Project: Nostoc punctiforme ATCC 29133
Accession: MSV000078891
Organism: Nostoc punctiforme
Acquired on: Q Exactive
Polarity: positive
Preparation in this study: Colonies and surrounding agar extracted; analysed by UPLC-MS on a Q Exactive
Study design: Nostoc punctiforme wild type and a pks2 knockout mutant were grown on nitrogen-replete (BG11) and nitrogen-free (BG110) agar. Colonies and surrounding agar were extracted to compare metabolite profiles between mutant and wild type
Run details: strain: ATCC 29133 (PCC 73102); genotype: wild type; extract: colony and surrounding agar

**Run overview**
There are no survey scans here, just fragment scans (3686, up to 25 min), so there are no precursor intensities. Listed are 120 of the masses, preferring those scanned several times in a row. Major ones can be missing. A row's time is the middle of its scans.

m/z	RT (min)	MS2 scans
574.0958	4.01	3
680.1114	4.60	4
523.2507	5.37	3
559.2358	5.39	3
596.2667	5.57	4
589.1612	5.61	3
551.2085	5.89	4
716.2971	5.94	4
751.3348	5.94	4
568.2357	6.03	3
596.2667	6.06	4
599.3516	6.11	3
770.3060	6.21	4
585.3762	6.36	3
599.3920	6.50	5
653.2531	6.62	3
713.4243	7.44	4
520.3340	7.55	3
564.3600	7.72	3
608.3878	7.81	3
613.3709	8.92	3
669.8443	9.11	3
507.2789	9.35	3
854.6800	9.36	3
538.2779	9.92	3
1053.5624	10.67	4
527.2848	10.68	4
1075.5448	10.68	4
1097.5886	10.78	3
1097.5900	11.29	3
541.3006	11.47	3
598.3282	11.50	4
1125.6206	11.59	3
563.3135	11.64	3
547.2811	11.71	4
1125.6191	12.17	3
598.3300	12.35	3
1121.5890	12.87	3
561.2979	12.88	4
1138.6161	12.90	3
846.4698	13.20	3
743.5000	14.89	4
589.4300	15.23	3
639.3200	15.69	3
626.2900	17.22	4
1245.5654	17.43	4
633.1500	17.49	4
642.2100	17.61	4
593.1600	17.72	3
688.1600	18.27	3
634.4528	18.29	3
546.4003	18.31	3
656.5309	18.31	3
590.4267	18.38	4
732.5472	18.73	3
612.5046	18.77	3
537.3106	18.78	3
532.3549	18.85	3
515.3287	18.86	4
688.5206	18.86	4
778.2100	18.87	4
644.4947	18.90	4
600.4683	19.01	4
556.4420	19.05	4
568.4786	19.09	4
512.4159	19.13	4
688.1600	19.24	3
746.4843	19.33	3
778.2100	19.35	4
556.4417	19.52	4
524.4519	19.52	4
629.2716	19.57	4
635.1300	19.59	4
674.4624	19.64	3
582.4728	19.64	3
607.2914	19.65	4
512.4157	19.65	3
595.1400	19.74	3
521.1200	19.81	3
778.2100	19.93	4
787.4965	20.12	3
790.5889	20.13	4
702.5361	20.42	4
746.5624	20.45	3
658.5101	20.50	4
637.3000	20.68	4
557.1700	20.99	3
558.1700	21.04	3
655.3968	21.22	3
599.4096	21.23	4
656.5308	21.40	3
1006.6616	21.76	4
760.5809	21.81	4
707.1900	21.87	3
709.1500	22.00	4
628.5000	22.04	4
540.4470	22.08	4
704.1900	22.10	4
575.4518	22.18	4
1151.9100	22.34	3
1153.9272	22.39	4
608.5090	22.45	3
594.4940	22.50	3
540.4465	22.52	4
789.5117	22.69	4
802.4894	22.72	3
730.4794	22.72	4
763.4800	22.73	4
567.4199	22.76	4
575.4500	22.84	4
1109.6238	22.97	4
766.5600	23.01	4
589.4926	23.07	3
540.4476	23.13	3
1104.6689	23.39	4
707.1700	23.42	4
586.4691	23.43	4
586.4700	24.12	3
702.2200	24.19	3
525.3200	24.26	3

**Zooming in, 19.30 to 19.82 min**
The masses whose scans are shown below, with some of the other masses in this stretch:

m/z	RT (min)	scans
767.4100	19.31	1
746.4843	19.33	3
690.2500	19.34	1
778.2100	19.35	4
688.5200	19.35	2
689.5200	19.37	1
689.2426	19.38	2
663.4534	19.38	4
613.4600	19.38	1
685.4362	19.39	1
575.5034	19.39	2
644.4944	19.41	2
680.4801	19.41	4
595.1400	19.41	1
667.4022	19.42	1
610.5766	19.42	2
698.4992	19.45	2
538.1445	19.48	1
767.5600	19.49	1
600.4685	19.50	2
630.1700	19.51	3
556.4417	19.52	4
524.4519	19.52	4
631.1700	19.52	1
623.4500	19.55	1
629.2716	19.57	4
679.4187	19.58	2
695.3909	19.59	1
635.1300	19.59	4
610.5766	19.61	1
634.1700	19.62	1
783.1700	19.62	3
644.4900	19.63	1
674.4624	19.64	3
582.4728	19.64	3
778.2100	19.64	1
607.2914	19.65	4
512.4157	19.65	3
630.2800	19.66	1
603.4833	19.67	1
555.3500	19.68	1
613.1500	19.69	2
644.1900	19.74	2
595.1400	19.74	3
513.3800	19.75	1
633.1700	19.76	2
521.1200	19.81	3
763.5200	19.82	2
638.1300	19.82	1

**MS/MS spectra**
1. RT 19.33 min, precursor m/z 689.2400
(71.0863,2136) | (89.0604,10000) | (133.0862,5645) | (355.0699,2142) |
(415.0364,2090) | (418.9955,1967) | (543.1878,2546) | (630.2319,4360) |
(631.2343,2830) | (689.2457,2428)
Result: Fragments with one fitting formula: 89.0604 C4H9O2+, 71.0863 C5H11+. Commonly read as 89.0604 (polyethylene glycol unit), though other structures fit. Formula: undetermined. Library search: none.

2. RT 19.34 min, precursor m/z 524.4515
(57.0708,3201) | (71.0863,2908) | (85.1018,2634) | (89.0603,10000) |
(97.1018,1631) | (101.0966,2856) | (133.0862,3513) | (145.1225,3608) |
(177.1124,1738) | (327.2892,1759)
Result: [M+NH4]+ of C28H58O7; a weak lead is CCCCCCCCCCCCOCCOCCOCCOCCOCCOCCOCCCC or something close to it. Estimated probability 0.67. Likely class: Organooxygen compounds.
Assigned peaks: 57.0708 C4H9+; 71.0863 C5H11+; 85.1018 C6H13+; 97.1018 C7H13+; 101.0966 C6H13O+; 145.1225 C8H17O2+

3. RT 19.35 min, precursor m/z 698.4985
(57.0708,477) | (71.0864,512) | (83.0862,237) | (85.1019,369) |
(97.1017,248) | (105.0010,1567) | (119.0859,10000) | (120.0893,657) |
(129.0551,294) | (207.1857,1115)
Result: Fragments with one fitting formula: 119.0859 C9H11+, 71.0864 C5H11+. Formula: undetermined. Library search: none.

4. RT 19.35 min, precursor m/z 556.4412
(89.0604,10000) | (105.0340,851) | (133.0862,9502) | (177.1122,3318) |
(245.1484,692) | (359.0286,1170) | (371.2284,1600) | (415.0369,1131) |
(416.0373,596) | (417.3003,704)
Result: [M+NH4]+ of C28H58O9; a weak lead is Octaethylene glycol monododecyl ether, CCCCCCCCCCCCOCCOCCOCCOCCOCCOCCOCCOCCO or something close to it. Estimated probability 0.55. Likely class: Organooxygen compounds.
Assigned peaks: 89.0604 C4H9O2+; 105.0340 C7H5O+; 133.0862 C6H13O3+; 177.1122 C8H17O4+; 371.2284 C16H35O9+

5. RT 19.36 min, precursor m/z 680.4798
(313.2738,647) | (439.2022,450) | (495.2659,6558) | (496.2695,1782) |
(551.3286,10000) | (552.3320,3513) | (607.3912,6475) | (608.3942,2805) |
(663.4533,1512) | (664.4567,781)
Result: Likely Tris(2,4-di-tert-butylphenyl)phosphate, CC(C)(C)c1ccc(OP(=O)(Oc2ccc(C(C)(C)C)cc2C(C)(C)C)Oc2ccc(C(C)(C)C)cc2C(C)(C)C)c(C(C)(C)C)c1 (C42H63O4P, [M+NH4]+). Estimated probability 0.79. Likely class: Organic phosphoric acids and derivatives.
Assigned peaks: 495.2659 C30H40O4P+; 551.3286 C34H48O4P+; 607.3912 C38H56O4P+ loss of C4H11N; 663.4533 C42H64O4P+ loss of NH3
Structure candidates for C42H63O4P [M+NH4]+, most likely first: 0.79 Tris(2,4-di-tert-butylphenyl)phosphate, CC(C)(C)c1ccc(OP(=O)(Oc2ccc(C(C)(C)C)cc2C(C)(C)C)Oc2ccc(C(C)(C)C)cc2C(C)(C)C)c(C(C)(C)C)c1; 0.21 other

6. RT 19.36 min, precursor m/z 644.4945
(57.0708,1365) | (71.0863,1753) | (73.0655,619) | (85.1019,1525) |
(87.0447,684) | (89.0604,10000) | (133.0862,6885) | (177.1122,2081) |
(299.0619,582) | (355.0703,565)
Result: [M+NH4]+ of C32H66O11; a weak lead is CCCCCCCCCCCCOCCOCCOCCOCCOCCOCCOCCOCCOCCOCCO or something close to it. Estimated probability 0.53. Likely class: Organooxygen compounds.
Assigned peaks: 57.0708 C4H9+; 71.0863 C5H11+; 73.0655 C4H9O+; 85.1019 C6H13+; 87.0447 C4H7O2+; 89.0604 C4H9O2+; 133.0862 C6H13O3+; 177.1122 C8H17O4+

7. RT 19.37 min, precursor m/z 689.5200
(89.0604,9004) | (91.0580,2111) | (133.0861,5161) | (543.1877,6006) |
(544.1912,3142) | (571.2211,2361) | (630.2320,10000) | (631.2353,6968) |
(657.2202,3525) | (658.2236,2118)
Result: Fragments with one fitting formula: 89.0604 C4H9O2+. Commonly read as 89.0604 (polyethylene glycol unit), though other structures fit. Formula: undetermined. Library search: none.

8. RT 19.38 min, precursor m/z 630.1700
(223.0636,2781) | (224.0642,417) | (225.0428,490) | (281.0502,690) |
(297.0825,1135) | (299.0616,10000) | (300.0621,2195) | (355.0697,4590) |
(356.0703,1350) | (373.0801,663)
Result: Reads as siloxane background ion. Estimated probability 0.95.

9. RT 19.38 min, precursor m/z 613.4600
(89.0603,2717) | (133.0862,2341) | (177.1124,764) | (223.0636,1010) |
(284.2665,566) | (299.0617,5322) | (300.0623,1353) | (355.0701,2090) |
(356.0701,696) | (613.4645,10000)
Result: Ion formula probably C37H66KO4+. Another ion of the same compound would help confirm this.

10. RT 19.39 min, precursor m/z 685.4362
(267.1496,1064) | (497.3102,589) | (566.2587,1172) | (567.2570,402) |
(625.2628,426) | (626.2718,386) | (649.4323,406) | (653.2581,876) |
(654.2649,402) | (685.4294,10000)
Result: Formula: undetermined. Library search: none.

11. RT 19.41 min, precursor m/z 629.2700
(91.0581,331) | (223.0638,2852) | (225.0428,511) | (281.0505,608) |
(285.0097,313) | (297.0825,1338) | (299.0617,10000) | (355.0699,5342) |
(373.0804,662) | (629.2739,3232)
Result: Reads as siloxane background ion. Estimated probability 0.95.

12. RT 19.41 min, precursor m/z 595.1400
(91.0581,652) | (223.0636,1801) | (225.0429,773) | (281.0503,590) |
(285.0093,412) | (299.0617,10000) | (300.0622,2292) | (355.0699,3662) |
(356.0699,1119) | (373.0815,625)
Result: Reads as siloxane background ion. Estimated probability 0.95.

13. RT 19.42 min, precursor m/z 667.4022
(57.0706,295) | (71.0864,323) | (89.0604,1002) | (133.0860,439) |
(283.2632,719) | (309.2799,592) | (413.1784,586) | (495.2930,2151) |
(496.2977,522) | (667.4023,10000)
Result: Fragments with one fitting formula: 89.0604 C4H9O2+, 71.0864 C5H11+, 57.0706 C4H9+. Commonly read as 89.0604 (polyethylene glycol unit), though other structures fit. Formula: undetermined. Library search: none.

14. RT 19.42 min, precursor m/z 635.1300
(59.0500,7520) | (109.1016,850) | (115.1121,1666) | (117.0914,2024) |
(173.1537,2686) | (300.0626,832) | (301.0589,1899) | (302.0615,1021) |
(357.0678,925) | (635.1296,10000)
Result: Fragments with one fitting formula: 109.1016 C8H13+, 59.0500 C3H7O+. Formula: undetermined. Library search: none.

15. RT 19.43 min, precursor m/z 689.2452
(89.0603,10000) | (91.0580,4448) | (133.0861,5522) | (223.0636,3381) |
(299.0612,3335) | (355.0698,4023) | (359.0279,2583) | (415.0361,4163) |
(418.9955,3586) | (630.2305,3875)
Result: Fragments with one fitting formula: 89.0603 C4H9O2+. Commonly read as 89.0603 (polyethylene glycol unit), though other structures fit. Formula: undetermined. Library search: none.

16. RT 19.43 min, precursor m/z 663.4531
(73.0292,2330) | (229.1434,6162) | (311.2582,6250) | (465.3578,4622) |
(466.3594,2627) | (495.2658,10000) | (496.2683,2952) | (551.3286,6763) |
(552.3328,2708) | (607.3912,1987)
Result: [M+H]+ of C42H63O4P; probably Tris(2,4-di-tert-butylphenyl)phosphate, CC(C)(C)c1ccc(OP(=O)(Oc2ccc(C(C)(C)C)cc2C(C)(C)C)Oc2ccc(C(C)(C)C)cc2C(C)(C)C)c(C(C)(C)C)c1 or a near isomer.

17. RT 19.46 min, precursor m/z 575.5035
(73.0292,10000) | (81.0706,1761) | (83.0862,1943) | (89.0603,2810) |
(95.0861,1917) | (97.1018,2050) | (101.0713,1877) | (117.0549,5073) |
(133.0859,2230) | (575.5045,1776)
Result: Ion formula probably C37H67O4+.
Assigned peaks: 73.0292 C3H5O2+; 81.0706 C6H9+; 83.0862 C6H11+; 95.0861 C7H11+; 97.1018 C7H13+; 117.0549 C5H9O3+; 575.5045 C37H67O4+ (precursor)

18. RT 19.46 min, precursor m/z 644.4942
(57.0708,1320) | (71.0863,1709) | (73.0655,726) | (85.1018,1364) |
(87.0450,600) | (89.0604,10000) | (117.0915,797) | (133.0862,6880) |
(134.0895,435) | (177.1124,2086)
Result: [M+NH4]+ of C32H66O11; a weak lead is CCCCCCCCCCCCOCCOCCOCCOCCOCCOCCOCCOCCOCCOCCO or something close to it. Estimated probability 0.54. Likely class: Organooxygen compounds.
Assigned peaks: 57.0708 C4H9+; 71.0863 C5H11+; 73.0655 C4H9O+; 85.1018 C6H13+; 87.0450 C4H7O2+; 89.0604 C4H9O2+; 117.0915 C6H13O2+; 133.0862 C6H13O3+; 177.1124 C8H17O4+

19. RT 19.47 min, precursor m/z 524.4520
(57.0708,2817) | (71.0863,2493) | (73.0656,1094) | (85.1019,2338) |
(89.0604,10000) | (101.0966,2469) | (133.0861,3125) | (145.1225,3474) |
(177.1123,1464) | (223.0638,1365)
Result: [M+NH4]+ of C28H58O7; a weak lead is CCCCCCCCCCCCOCCOCCOCCOCCOCCOCCOCCCC or something close to it. Estimated probability 0.68. Likely class: Organooxygen compounds.
Assigned peaks: 57.0708 C4H9+; 71.0863 C5H11+; 73.0656 C4H9O+; 85.1019 C6H13+; 101.0966 C6H13O+; 145.1225 C8H17O2+

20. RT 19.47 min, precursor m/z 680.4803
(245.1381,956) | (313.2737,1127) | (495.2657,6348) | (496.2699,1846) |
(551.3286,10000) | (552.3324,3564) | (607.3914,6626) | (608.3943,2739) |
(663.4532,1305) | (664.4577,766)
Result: Likely Tris(2,4-di-tert-butylphenyl)phosphate, CC(C)(C)c1ccc(OP(=O)(Oc2ccc(C(C)(C)C)cc2C(C)(C)C)Oc2ccc(C(C)(C)C)cc2C(C)(C)C)c(C(C)(C)C)c1 (C42H63O4P, [M+NH4]+). Estimated probability 0.79. Likely class: Organic phosphoric acids and derivatives.
Assigned peaks: 495.2657 C30H40O4P+; 551.3286 C34H48O4P+; 607.3914 C38H56O4P+ loss of C4H11N
Structure candidates for C42H63O4P [M+NH4]+, most likely first: 0.79 Tris(2,4-di-tert-butylphenyl)phosphate, CC(C)(C)c1ccc(OP(=O)(Oc2ccc(C(C)(C)C)cc2C(C)(C)C)Oc2ccc(C(C)(C)C)cc2C(C)(C)C)c(C(C)(C)C)c1; 0.21 other

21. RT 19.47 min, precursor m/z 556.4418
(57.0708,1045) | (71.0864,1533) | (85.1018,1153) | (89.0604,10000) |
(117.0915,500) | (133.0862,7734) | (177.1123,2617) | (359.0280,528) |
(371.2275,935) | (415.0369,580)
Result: [M+NH4]+ of C28H58O9; a weak lead is Octaethylene glycol monododecyl ether, CCCCCCCCCCCCOCCOCCOCCOCCOCCOCCOCCOCCO or something close to it. Estimated probability 0.56. Likely class: Organooxygen compounds.
Assigned peaks: 57.0708 C4H9+; 71.0864 C5H11+; 85.1018 C6H13+; 89.0604 C4H9O2+; 117.0915 C6H13O2+; 133.0862 C6H13O3+; 177.1123 C8H17O4+; 371.2275 C16H35O9+

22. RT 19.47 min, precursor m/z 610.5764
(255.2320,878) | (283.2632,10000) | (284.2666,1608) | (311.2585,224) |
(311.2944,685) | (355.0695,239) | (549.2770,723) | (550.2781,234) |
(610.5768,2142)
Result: Ion formula probably C38H76NO4+. Estimated probability 0.82.
Assigned peaks: 255.2320 C16H31O2+; 283.2632 C18H35O2+; 311.2944 C20H39O2+; 610.5768 C38H76NO4+ (precursor)
Structure candidates for C38H76NO4 [M]+, most likely first: 0.36 bis(2-hexadecanoyloxyethyl)-dimethylazanium, CCCCCCCCCCCCCCCC(=O)OCC[N+](C)(C)CCOC(=O)CCCCCCCCCCCCCCC; 0.64 other

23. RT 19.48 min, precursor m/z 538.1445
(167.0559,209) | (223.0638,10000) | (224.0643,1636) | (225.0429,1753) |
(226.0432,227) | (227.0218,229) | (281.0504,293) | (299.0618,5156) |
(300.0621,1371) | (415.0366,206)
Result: Reads as siloxane background ion. Estimated probability 0.95.

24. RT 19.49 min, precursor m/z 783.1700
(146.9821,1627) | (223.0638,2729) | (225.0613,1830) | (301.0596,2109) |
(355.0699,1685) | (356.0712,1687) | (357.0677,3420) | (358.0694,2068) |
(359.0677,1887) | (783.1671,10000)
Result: Formula: undetermined. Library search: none.

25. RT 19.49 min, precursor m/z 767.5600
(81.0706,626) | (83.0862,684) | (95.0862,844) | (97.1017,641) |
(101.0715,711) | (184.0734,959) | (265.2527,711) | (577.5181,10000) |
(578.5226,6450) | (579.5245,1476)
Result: Fragments with one fitting formula: 101.0715 C4H9N2O+, 97.1017 C7H13+, 95.0862 C7H11+, 83.0862 C6H11+, 81.0706 C6H9+. Formula: undetermined. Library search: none.

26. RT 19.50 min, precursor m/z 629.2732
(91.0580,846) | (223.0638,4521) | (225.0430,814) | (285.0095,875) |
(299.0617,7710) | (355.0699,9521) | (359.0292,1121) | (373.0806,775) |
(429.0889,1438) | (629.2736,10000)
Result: Reads as siloxane background ion. Estimated probability 0.95.

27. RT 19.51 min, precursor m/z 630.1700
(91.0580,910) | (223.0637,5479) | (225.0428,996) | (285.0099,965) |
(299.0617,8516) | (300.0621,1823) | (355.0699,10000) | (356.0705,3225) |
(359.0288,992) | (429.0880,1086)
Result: Reads as siloxane background ion. Estimated probability 0.95.

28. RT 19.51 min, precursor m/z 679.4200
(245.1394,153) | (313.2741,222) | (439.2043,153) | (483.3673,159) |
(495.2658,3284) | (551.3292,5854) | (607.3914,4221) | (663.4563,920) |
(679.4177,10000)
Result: Ion formula probably C39H60NaO8+. Another ion of the same compound would help confirm this.

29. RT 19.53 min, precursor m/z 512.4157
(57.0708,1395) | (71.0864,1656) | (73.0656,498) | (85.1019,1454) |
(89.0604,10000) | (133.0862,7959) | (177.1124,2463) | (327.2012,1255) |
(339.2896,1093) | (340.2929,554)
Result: [M+NH4]+ of C26H54O8; a weak lead is Dodecylheptaglycol, CCCCCCCCCCCCOCCOCCOCCOCCOCCOCCOCCO or something close to it. Estimated probability 0.68. Likely class: Organooxygen compounds.
Assigned peaks: 57.0708 C4H9+; 71.0864 C5H11+; 73.0656 C4H9O+; 85.1019 C6H13+; 89.0604 C4H9O2+; 133.0862 C6H13O3+; 177.1124 C8H17O4+; 327.2012 C14H31O8+

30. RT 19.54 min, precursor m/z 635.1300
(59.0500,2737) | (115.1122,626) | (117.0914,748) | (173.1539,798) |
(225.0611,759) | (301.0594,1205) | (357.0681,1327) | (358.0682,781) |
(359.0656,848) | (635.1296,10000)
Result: Fragments with one fitting formula: 59.0500 C3H7O+. Formula: undetermined. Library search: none.

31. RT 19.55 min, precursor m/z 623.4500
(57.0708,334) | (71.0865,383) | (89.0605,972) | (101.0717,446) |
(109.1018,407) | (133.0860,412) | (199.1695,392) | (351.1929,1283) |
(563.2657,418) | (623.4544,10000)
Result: Fragments with one fitting formula: 109.1018 C8H13+, 101.0717 C4H9N2O+, 89.0605 C4H9O2+, 71.0865 C5H11+, 57.0708 C4H9+. Commonly read as 89.0605 (polyethylene glycol unit), though other structures fit. Formula: undetermined. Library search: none.

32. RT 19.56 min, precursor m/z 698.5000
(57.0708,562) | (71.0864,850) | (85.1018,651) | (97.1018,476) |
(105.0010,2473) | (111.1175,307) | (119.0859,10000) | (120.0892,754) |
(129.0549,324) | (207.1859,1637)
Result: Fragments with one fitting formula: 119.0859 C9H11+, 85.1018 C6H13+, 71.0864 C5H11+, 57.0708 C4H9+. Formula: undetermined. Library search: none.

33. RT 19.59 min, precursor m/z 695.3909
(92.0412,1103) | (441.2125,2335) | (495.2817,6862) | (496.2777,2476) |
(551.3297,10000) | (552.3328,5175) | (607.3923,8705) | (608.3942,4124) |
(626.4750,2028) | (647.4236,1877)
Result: Formula: undetermined. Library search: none.

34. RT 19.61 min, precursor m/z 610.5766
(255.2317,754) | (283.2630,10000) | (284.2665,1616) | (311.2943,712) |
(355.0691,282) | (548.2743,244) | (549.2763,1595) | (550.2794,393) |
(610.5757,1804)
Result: Tentative formulas, best first: C38H76NO4+, score 0.45. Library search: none.

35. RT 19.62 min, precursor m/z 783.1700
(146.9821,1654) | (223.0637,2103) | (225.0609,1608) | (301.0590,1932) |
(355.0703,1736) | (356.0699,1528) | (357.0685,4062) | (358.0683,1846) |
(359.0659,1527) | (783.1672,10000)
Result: Formula: undetermined. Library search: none.

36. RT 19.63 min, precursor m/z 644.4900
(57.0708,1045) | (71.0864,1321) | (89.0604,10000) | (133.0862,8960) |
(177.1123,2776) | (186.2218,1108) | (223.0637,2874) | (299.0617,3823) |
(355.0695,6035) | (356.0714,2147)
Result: Fragments with one fitting formula: 89.0604 C4H9O2+, 71.0864 C5H11+, 57.0708 C4H9+. Commonly read as 89.0604 (polyethylene glycol unit), though other structures fit. Formula: undetermined. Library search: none.

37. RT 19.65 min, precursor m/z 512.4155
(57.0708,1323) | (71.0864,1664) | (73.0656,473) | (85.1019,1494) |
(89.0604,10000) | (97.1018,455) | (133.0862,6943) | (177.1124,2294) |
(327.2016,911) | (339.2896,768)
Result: [M+NH4]+ of C26H54O8; a weak lead is Dodecylheptaglycol, CCCCCCCCCCCCOCCOCCOCCOCCOCCOCCOCCO or something close to it. Estimated probability 0.69.
Assigned peaks: 57.0708 C4H9+; 71.0864 C5H11+; 73.0656 C4H9O+; 85.1019 C6H13+; 89.0604 C4H9O2+; 97.1018 C7H13+; 133.0862 C6H13O3+; 177.1124 C8H17O4+; 327.2016 C14H31O8+

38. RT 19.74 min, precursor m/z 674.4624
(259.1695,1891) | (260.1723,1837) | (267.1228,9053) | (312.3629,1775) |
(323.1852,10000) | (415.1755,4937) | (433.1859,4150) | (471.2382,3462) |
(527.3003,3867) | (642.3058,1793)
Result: Likely CC(C)(C)c1cc(CCC(=O)OCC(CO)(CO)COC(=O)CCc2cc(C(C)(C)C)c(O)c(C(C)(C)C)c2)cc(C(C)(C)C)c1O (C39H60O8, [M+NH4]+). Estimated probability 0.75.
Assigned peaks: 259.1695 C17H23O2+; 267.1228 C14H19O5+; 312.3629 C21H46N+; 323.1852 C18H27O5+; 433.1859 C23H29O8+
Structure candidates for C39H60O8 [M+NH4]+, most likely first: 0.75 CC(C)(C)c1cc(CCC(=O)OCC(CO)(CO)COC(=O)CCc2cc(C(C)(C)C)c(O)c(C(C)(C)C)c2)cc(C(C)(C)C)c1O; 0.25 other

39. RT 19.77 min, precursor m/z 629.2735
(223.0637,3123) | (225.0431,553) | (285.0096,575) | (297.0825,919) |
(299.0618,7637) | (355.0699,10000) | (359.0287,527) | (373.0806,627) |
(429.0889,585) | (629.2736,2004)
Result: Reads as siloxane background ion. Estimated probability 0.95.

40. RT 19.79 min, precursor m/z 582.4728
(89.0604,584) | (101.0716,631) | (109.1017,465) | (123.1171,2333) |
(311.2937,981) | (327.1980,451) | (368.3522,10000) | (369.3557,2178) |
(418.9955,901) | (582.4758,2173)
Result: Fragments with one fitting formula: 123.1171 C9H15+, 101.0716 C4H9N2O+, 89.0604 C4H9O2+. Formula: undetermined. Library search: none.

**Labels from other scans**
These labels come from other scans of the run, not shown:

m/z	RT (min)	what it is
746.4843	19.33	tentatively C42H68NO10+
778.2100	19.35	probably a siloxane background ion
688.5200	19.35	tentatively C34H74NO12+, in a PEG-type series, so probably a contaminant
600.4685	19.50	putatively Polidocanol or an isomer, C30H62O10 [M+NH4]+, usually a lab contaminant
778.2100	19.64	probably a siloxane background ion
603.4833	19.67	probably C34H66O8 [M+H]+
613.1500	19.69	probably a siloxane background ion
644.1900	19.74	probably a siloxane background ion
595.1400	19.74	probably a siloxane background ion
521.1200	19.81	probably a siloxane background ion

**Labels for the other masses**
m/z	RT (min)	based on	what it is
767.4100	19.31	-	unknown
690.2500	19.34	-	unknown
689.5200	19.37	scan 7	unknown
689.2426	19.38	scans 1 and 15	unknown
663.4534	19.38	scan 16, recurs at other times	likely Tris(2,4-di-tert-butylphenyl)phosphate or an isomer, C42H63O4P [M+H]+, usually a lab contaminant (perhaps background, or a peak's tail)
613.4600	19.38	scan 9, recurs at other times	tentatively C37H66KO4+ (perhaps background, or a peak's tail)
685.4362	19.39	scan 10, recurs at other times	unknown (perhaps background, or a peak's tail)
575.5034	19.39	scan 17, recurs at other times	tentatively C37H67O4+ (perhaps background, or a peak's tail)
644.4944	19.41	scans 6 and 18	tentatively CCCCCCCCCCCCOCCOCCOCCOCCOCCOCCOCCOCCOCCOCCO or an isomer, C32H66O11 [M+NH4]+, usually a lab contaminant
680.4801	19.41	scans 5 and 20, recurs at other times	likely Tris(2,4-di-tert-butylphenyl)phosphate, C42H63O4P [M+NH4]+, usually a lab contaminant (perhaps background, or a peak's tail)
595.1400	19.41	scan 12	probably a siloxane background ion
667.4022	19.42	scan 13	unknown
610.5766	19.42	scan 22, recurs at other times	tentatively C38H76NO4+ (perhaps background, or a peak's tail)
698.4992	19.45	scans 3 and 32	unknown
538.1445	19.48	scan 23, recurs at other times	probably a siloxane background ion (perhaps background, or a peak's tail)
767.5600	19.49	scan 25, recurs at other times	unknown (perhaps background, or a peak's tail)
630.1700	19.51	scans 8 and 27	probably a siloxane background ion
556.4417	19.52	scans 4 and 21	tentatively Octaethylene glycol monododecyl ether or an isomer, C28H58O9 [M+NH4]+, usually a lab contaminant
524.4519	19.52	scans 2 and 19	tentatively CCCCCCCCCCCCOCCOCCOCCOCCOCCOCCOCCCC or an isomer, C28H58O7 [M+NH4]+, usually a lab contaminant
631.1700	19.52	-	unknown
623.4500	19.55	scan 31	unknown
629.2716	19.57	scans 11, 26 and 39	probably a siloxane background ion
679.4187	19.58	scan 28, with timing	probably [M+Na]+ of the molecule that gives 674.4624 (C39H60O8), usually a lab contaminant
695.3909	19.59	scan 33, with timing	probably [M+K]+ of the molecule that gives 674.4624 (C39H60O8), usually a lab contaminant
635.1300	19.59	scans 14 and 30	unknown
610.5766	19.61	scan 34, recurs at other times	unknown (perhaps background, or a peak's tail)
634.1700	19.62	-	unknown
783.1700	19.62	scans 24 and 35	unknown
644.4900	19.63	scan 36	unknown
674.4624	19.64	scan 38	likely CC(C)(C)c1cc(CCC(=O)OCC(CO)(CO)COC(=O)CCc2cc(C(C)(C)C)c(O)c(C(C)(C)C)c2)cc(C(C)(C)C)c1O, C39H60O8 [M+NH4]+, usually a lab contaminant
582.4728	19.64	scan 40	unknown
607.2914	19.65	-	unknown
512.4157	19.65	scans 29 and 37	tentatively Dodecylheptaglycol or an isomer, C26H54O8 [M+NH4]+, usually a lab contaminant
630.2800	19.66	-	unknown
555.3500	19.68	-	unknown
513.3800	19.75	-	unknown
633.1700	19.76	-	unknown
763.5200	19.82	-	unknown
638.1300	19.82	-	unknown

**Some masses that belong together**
- At 19.64 min, 3 masses probably come from one molecule, likely CC(C)(C)c1cc(CCC(=O)OCC(CO)(CO)COC(=O)CCc2cc(C(C)(C)C)c(O)c(C(C)(C)C)c2)cc(C(C)(C)C)c1O (C39H60O8), usually a lab contaminant: 674.4624 [M+NH4]+, 679.4187 [M+Na]+ and 695.3909 [M+K]+.